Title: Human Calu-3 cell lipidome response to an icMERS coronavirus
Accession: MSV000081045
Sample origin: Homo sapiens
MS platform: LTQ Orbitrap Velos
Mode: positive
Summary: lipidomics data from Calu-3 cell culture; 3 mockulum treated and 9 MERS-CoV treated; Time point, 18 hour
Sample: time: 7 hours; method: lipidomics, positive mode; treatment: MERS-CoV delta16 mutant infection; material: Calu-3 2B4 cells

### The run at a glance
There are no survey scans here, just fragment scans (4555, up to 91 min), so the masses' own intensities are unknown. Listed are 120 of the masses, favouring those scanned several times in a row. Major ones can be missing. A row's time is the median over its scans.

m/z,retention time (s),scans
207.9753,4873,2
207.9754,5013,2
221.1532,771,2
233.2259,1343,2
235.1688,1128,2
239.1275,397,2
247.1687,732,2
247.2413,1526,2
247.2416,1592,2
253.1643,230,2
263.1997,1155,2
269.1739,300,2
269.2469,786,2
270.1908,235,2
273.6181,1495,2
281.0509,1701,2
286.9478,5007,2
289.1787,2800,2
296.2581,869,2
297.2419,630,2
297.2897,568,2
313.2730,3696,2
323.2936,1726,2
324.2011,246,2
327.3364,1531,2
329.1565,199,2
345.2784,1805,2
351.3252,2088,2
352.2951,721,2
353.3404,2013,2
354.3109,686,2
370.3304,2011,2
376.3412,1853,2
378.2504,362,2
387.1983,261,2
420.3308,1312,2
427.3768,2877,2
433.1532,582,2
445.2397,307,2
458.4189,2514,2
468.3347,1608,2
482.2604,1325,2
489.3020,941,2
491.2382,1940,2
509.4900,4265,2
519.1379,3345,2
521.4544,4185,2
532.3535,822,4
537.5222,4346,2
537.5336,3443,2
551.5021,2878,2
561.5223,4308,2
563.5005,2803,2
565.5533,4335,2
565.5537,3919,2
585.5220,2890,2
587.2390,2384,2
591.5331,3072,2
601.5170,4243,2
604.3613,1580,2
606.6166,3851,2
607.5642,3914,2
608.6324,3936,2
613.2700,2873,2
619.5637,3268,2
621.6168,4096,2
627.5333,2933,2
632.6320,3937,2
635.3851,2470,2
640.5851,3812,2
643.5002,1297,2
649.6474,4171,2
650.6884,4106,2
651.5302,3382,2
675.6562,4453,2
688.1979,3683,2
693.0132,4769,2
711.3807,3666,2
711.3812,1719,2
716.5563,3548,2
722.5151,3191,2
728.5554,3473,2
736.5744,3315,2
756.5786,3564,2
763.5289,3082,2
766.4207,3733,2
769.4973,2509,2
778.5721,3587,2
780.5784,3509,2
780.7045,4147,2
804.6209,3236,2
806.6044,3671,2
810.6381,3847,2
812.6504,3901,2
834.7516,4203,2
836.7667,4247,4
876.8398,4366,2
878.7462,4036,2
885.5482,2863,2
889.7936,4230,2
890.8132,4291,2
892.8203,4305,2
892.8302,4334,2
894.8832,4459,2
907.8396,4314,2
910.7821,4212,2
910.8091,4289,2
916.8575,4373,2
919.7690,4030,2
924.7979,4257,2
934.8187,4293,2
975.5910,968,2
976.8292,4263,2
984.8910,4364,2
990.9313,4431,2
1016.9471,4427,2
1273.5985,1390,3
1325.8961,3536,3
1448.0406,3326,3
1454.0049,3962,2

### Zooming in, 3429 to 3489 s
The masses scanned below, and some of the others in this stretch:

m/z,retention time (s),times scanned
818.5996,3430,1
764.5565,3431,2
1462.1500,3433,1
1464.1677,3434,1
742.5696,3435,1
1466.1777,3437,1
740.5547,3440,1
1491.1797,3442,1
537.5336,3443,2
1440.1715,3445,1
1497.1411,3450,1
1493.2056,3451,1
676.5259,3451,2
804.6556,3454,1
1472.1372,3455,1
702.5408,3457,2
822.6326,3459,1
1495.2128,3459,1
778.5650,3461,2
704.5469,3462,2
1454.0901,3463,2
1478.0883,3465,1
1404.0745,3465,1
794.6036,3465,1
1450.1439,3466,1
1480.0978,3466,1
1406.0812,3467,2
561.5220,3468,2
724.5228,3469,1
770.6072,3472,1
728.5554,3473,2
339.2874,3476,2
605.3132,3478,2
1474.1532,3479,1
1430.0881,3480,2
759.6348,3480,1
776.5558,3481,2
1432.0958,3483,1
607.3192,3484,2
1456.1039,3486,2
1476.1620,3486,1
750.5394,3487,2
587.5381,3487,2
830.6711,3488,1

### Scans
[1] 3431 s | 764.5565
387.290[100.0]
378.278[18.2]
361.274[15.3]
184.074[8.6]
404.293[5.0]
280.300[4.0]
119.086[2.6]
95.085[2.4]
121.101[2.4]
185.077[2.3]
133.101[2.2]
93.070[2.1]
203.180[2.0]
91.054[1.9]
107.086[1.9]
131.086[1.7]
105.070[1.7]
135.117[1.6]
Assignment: Ion formula C44H79NO7P+; adduct and structure open. Estimated probability 1.00. Likely class: Glycerophospholipids.
Peak assignments: 184.074 C5H15NO4P+; 280.300 C19H38N+; 361.274 C23H37O3+; 378.278 C19H41NO4P+; 387.290 C25H39O3+; 404.293 C21H43NO4P+

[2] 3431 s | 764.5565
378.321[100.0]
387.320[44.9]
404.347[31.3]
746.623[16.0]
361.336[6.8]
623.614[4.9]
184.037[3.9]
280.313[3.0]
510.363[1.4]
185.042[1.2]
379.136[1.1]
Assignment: Tentative composition C44H79NO7P+. A better scan would help confirm this.

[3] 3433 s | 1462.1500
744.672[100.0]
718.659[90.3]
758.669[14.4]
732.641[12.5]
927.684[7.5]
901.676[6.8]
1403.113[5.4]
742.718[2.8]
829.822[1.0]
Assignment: Ion formula C80H164N2NaO14P2+; adduct and structure open. This ion alone may not settle the call. Some main peaks are unassigned, so the spectrum may be mixed.

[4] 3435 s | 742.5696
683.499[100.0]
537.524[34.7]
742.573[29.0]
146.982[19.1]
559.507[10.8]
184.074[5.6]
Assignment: Ion C40H82NNaO7P+, likely [M+Na]+ of C40H82NO7P; structure open. Estimated probability 0.95. Likely class: Glycerophospholipids.
Peak assignments: 146.982 C2H5NaO4P+; 537.524 C35H69O3+; 683.499 C37H73NaO7P+; 742.573 C40H82NNaO7P+ precursor

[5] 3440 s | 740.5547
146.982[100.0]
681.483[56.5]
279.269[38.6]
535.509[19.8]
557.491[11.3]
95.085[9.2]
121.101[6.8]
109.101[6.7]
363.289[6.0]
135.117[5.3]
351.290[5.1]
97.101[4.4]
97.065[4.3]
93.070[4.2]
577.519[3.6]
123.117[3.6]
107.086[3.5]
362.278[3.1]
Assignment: Ion C40H80NNaO7P+, likely [M+Na]+ of C40H80NO7P; structure open. Estimated probability 0.88. Likely class: Glycerophospholipids.
Peak assignments: 93.070 C7H9+; 95.085 C7H11+; 97.065 C6H9O+; 97.101 C7H13+; 109.101 C8H13+; 121.101 C9H13+; 135.117 C10H15+; 146.982 C2H5NaO4P+; 279.269 C19H35O+; 351.290 C22H39O3+; 363.289 C23H39O3+; 681.483 C37H71NaO7P+

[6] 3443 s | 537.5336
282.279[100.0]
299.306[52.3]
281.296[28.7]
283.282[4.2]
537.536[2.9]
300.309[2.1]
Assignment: [M+H]+ of C34H68N2O2; a weak lead is N-[2-(hexadecanoylamino)ethyl]hexadecanamide, CCCCCCCCCCCCCCCC(=O)NCCNC(=O)CCCCCCCCCCCCCCC or something close to it. Estimated probability 0.68. Likely class: Fatty Acyls.
Peak assignments: 281.296 C18H37N2+; 282.279 C18H36NO+; 299.306 C18H39N2O+; 537.536 C34H69N2O2+ precursor

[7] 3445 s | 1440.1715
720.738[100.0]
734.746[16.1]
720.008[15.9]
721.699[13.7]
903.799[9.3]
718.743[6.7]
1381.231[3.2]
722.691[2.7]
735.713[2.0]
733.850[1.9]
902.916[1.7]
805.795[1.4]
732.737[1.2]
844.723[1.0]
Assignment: Tentative composition C80H165N2O14P2+. This ion alone may not settle the call. Some main peaks are unassigned, so the spectrum may be mixed.

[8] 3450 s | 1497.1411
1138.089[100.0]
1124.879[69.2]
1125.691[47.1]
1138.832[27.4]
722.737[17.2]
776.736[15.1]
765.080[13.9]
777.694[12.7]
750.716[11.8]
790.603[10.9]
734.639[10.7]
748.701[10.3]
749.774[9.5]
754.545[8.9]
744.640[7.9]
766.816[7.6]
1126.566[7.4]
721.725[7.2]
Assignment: Tentative composition C82H164NO17P2+.

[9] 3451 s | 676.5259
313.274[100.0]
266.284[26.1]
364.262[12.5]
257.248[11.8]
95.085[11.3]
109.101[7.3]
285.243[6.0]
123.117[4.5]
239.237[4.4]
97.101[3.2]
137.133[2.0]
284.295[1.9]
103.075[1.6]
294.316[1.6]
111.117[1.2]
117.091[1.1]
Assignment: Ion C37H75NO7P+, likely [M+H]+ of C37H74NO7P; structure open. Estimated probability 0.99. Likely class: Glycerophospholipids.
Peak assignments: 95.085 C7H11+; 109.101 C8H13+; 123.117 C9H15+; 239.237 C16H31O+; 257.248 C16H33O2+; 266.284 C18H36N+; 285.243 C17H33O3+; 313.274 C19H37O3+; 364.262 C18H39NO4P+

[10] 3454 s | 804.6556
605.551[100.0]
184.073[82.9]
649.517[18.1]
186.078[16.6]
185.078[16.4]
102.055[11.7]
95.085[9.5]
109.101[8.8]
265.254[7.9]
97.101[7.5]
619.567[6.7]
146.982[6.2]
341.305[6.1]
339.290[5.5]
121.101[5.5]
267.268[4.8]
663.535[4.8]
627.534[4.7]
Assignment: Small ions: 121.101 C9H13+, 109.101 C8H13+, 102.055 C4H8NO2+, 97.101 C7H13+, 95.085 C7H11+.

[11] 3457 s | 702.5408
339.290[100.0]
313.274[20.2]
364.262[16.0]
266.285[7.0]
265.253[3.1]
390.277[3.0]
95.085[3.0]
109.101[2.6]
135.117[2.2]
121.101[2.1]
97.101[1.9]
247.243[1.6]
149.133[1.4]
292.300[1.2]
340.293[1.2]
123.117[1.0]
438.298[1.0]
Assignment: Ion C39H77NO7P+, likely [M+H]+ of C39H76NO7P; structure open. Estimated probability 0.98. Likely class: Glycerophospholipids.
Peak assignments: 266.285 C18H36N+; 313.274 C19H37O3+; 339.290 C21H39O3+; 364.262 C18H39NO4P+

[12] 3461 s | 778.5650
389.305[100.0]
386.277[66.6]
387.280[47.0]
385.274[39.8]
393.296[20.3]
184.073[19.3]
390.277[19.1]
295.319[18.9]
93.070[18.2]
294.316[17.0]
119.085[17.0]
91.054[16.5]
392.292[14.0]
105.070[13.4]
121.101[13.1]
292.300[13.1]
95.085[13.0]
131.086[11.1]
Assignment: Small ions: 131.086 C10H11+, 121.101 C9H13+, 119.085 C9H11+, 105.070 C8H9+, 95.085 C7H11+, 93.070 C7H9+, 91.054 C7H7+. Possible markers: 91.054 (benzyl or tropylium).

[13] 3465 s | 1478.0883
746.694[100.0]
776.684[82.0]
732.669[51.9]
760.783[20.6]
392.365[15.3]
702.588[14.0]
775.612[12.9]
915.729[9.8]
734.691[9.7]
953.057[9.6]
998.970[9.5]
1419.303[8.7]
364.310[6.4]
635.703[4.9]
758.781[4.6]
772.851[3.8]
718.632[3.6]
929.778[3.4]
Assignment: Tentative composition C82H156N2NaO14P2+. This ion alone may not settle the call. Some main peaks are unassigned, so the spectrum may be mixed.

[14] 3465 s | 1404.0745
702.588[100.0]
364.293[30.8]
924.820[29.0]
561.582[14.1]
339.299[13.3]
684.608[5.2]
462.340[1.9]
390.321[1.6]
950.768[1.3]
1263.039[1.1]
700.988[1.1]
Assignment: Ion formula C78H153N2O14P2+; adduct and structure open. This ion alone may not settle the call. Some main peaks are unassigned, so the spectrum may be mixed.

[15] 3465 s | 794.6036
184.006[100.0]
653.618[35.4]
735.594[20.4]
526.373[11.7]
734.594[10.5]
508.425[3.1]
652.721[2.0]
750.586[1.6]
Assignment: Tentative composition C46H85NO7P+. A better scan would help confirm this.

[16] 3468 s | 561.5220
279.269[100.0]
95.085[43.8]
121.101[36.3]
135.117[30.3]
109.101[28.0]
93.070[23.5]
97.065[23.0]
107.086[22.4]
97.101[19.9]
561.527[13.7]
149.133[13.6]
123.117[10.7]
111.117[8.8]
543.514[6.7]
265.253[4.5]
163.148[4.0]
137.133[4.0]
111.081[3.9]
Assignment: Tentative composition C37H69O3+. Estimated probability 0.87.
Peak assignments: 93.070 C7H9+; 95.085 C7H11+; 97.065 C6H9O+; 97.101 C7H13+; 107.086 C8H11+; 109.101 C8H13+; 111.117 C8H15+; 121.101 C9H13+; 123.117 C9H15+; 135.117 C10H15+; 149.133 C11H17+; 163.148 C12H19+; 265.253 C18H33O+; 279.269 C19H35O+; 543.514 C37H67O2+; 561.527 C37H69O3+ precursor

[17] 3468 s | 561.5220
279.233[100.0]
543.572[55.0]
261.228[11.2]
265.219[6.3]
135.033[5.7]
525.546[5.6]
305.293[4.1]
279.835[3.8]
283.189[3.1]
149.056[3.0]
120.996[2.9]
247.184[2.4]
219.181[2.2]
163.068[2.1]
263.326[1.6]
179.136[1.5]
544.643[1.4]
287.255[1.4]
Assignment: Ion C37H69O3+, likely [M+H]+ of C37H68O3; structure open. A better scan would help confirm this. Estimated probability 0.76.
Peak assignments: 279.233 C18H31O2+

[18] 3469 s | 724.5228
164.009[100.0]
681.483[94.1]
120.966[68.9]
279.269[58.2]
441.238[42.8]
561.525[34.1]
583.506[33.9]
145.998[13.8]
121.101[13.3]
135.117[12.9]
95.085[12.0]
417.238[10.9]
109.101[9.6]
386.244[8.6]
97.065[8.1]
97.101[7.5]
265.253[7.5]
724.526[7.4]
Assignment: Ion C39H76NNaO7P+, likely [M+Na]+ of C39H76NO7P; structure open. Estimated probability 0.95. Likely class: Glycerophospholipids.
Peak assignments: 95.085 C7H11+; 97.065 C6H9O+; 97.101 C7H13+; 109.101 C8H13+; 121.101 C9H13+; 135.117 C10H15+; 145.998 C2H6NNaO3P+; 164.009 C2H8NNaO4P+; 265.253 C18H33O+; 279.269 C19H35O+; 386.244 C18H38NNaO4P+; 417.238 C19H39NaO6P+; 441.238 C21H39NaO6P+; 583.506 C37H68NaO3+; 681.483 C37H71NaO7P+; 724.526 C39H76NNaO7P+ precursor

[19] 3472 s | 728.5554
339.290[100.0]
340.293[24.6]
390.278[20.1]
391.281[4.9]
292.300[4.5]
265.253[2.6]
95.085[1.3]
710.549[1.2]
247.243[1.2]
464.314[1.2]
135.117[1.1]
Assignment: Ion C41H79NO7P+, likely [M+H]+ of C41H78NO7P; structure open. Estimated probability 0.97. Likely class: Glycerophospholipids.
Peak assignments: 292.300 C20H38N+; 339.290 C21H39O3+; 390.278 C20H41NO4P+

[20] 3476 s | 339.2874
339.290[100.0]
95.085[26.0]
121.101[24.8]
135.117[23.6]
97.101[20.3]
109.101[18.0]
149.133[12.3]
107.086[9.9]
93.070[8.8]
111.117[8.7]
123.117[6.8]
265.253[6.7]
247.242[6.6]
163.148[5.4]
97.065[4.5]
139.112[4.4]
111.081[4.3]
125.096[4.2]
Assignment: Ion formula C21H39O3+; adduct and structure open. Estimated probability 1.00.
Peak assignments: 93.070 C7H9+; 95.085 C7H11+; 97.065 C6H9O+; 97.101 C7H13+; 107.086 C8H11+; 109.101 C8H13+; 111.081 C7H11O+; 111.117 C8H15+; 121.101 C9H13+; 123.117 C9H15+; 125.096 C8H13O+; 135.117 C10H15+; 139.112 C9H15O+; 149.133 C11H17+; 163.148 C12H19+; 247.242 C18H31+; 265.253 C18H33O+; 339.290 C21H39O3+ precursor

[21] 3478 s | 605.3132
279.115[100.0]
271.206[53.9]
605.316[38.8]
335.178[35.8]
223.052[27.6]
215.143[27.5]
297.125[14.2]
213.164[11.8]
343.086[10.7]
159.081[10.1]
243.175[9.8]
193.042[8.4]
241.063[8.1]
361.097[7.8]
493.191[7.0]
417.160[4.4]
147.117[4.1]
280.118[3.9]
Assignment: Neutral formula C33H50O6P2 ([M+H]+); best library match Bis (2,4-di-tert-butylphenyl) pentaerythritol diphosphite, SMILES CC(C)(C)c1ccc(OP2OCC3(CO2)COP(Oc2ccc(C(C)(C)C)cc2C(C)(C)C)OC3)c(C(C)(C)C)c1.
Peak assignments: 159.081 C11H11O+; 213.164 C16H21+; 215.143 C15H19O+; 223.052 C11H12O3P+; 243.175 C17H23O+; 271.206 C19H27O+; 279.115 C15H20O3P+; 335.178 C19H28O3P+; 605.316 C33H51O6P2+ precursor

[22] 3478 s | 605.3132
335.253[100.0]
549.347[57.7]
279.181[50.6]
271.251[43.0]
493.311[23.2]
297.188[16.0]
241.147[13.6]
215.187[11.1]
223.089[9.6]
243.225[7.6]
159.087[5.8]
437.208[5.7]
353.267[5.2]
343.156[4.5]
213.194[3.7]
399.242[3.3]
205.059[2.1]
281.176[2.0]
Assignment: Ion formula C33H51O6P2+; adduct and structure open. A better scan would help confirm this.

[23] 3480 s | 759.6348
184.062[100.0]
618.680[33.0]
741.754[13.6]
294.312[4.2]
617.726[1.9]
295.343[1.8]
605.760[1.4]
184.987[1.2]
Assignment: Likely the lipid PE-Cer 41:1;O2 (C43H87N2O6P, [M+H]+). A better scan would help confirm this. Estimated probability 0.80.

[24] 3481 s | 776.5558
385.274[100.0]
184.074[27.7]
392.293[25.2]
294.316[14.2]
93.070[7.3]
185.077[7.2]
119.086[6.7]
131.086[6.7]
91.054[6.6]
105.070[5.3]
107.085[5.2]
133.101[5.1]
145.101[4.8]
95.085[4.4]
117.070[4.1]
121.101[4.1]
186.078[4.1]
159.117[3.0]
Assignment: Ion formula C45H79NO7P+; adduct and structure open. Estimated probability 1.00. Likely class: Glycerophospholipids.
Peak assignments: 91.054 C7H7+; 93.070 C7H9+; 95.085 C7H11+; 105.070 C8H9+; 107.085 C8H11+; 117.070 C9H9+; 119.086 C9H11+; 121.101 C9H13+; 131.086 C10H11+; 133.101 C10H13+; 145.101 C11H13+; 184.074 C5H15NO4P+; 294.316 C20H40N+; 385.274 C25H37O3+; 392.293 C20H43NO4P+

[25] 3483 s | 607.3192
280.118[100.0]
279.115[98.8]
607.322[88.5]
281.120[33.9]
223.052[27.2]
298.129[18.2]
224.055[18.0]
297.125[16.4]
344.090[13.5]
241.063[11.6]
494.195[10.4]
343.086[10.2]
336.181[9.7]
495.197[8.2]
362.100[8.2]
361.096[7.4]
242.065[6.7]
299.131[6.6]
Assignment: Tentative composition C33H51O6P2+. What was isolated is the M+2 isotope of that ion.

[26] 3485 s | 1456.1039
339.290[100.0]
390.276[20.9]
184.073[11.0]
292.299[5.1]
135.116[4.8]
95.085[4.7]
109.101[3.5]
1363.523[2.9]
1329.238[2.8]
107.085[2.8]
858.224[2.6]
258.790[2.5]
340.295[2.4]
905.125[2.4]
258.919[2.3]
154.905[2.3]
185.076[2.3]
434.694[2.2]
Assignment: [2M+H]+ of PE O-36:3, C41H78NO7P. This ion alone may not settle the call. Estimated probability 0.91.
Peak assignments: 95.085 C7H11+; 135.116 C10H15+; 184.073 C5H15NO4P+; 292.299 C20H38N+; 339.290 C21H39O3+; 390.276 C20H41NO4P+

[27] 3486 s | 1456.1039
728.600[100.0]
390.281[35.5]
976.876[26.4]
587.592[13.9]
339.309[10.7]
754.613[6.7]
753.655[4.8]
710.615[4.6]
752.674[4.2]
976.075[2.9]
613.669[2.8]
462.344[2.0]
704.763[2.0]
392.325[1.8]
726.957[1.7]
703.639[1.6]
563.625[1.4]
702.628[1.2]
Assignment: Tentative composition C82H157N2O14P2+. This ion alone may not settle the call. Some main peaks are unassigned, so the spectrum may be mixed.

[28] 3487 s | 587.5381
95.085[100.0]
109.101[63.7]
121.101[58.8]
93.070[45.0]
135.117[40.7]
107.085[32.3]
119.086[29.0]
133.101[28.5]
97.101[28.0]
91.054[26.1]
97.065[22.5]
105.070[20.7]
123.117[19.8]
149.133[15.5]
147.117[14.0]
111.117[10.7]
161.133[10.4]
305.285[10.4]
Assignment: Tentative composition C39H71O3+. Estimated probability 0.71.
Peak assignments: 91.054 C7H7+; 93.070 C7H9+; 95.085 C7H11+; 97.065 C6H9O+; 97.101 C7H13+; 105.070 C8H9+; 107.085 C8H11+; 109.101 C8H13+; 111.117 C8H15+; 119.086 C9H11+; 121.101 C9H13+; 123.117 C9H15+; 133.101 C10H13+; 135.117 C10H15+; 147.117 C11H15+; 149.133 C11H17+; 161.133 C12H17+; 305.285 C21H37O+

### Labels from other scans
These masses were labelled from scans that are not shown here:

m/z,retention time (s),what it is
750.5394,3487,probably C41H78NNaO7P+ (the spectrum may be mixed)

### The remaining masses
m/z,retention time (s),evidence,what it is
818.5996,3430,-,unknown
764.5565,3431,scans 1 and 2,C44H79NO7P+
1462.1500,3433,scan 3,probably C80H164N2NaO14P2+ (the spectrum may be mixed)
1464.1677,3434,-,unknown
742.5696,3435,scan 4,probably C40H82NO7P [M+Na]+
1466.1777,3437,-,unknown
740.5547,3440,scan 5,probably C40H80NO7P [M+Na]+
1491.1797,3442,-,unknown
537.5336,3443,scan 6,"tentatively N-[2-(hexadecanoylamino)ethyl]hexadecanamide or an isomer, C34H68N2O2 [M+H]+, usually a lab contaminant"
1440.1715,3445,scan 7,tentatively C80H165N2O14P2+ (the spectrum may be mixed)
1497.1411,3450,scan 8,tentatively C82H164NO17P2+
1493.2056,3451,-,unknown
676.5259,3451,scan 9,probably C37H74NO7P [M+H]+
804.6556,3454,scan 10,unknown
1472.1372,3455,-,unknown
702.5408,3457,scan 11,probably C39H76NO7P [M+H]+
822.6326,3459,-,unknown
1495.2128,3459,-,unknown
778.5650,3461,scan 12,unknown
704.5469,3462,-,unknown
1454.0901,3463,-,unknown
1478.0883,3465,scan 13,tentatively C82H156N2NaO14P2+ (the spectrum may be mixed)
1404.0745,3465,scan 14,probably C78H153N2O14P2+ (the spectrum may be mixed)
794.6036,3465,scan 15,tentatively C46H85NO7P+
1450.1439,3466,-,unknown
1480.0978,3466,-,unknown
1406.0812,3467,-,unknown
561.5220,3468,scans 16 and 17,probably C37H68O3 [M+H]+
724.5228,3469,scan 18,probably C39H76NO7P [M+Na]+
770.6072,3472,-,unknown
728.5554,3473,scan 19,probably C41H78NO7P [M+H]+
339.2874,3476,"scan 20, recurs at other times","C21H39O3+ (perhaps background, or a peak's tail)"
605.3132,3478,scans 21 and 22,"putatively Bis (2,4-di-tert-butylphenyl) pentaerythritol diphosphite, C33H50O6P2 [M+H]+, usually a lab contaminant"
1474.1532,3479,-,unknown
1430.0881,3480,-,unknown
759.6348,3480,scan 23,"likely PE-Cer 41:1;O2, C43H87N2O6P [M+H]+"
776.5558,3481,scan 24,C45H79NO7P+
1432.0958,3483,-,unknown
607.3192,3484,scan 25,perhaps an isotope peak of C33H51O6P2+
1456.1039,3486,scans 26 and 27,"likely PE O-36:3, C41H78NO7P [2M+H]+"
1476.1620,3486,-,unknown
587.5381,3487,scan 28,tentatively C39H71O3+
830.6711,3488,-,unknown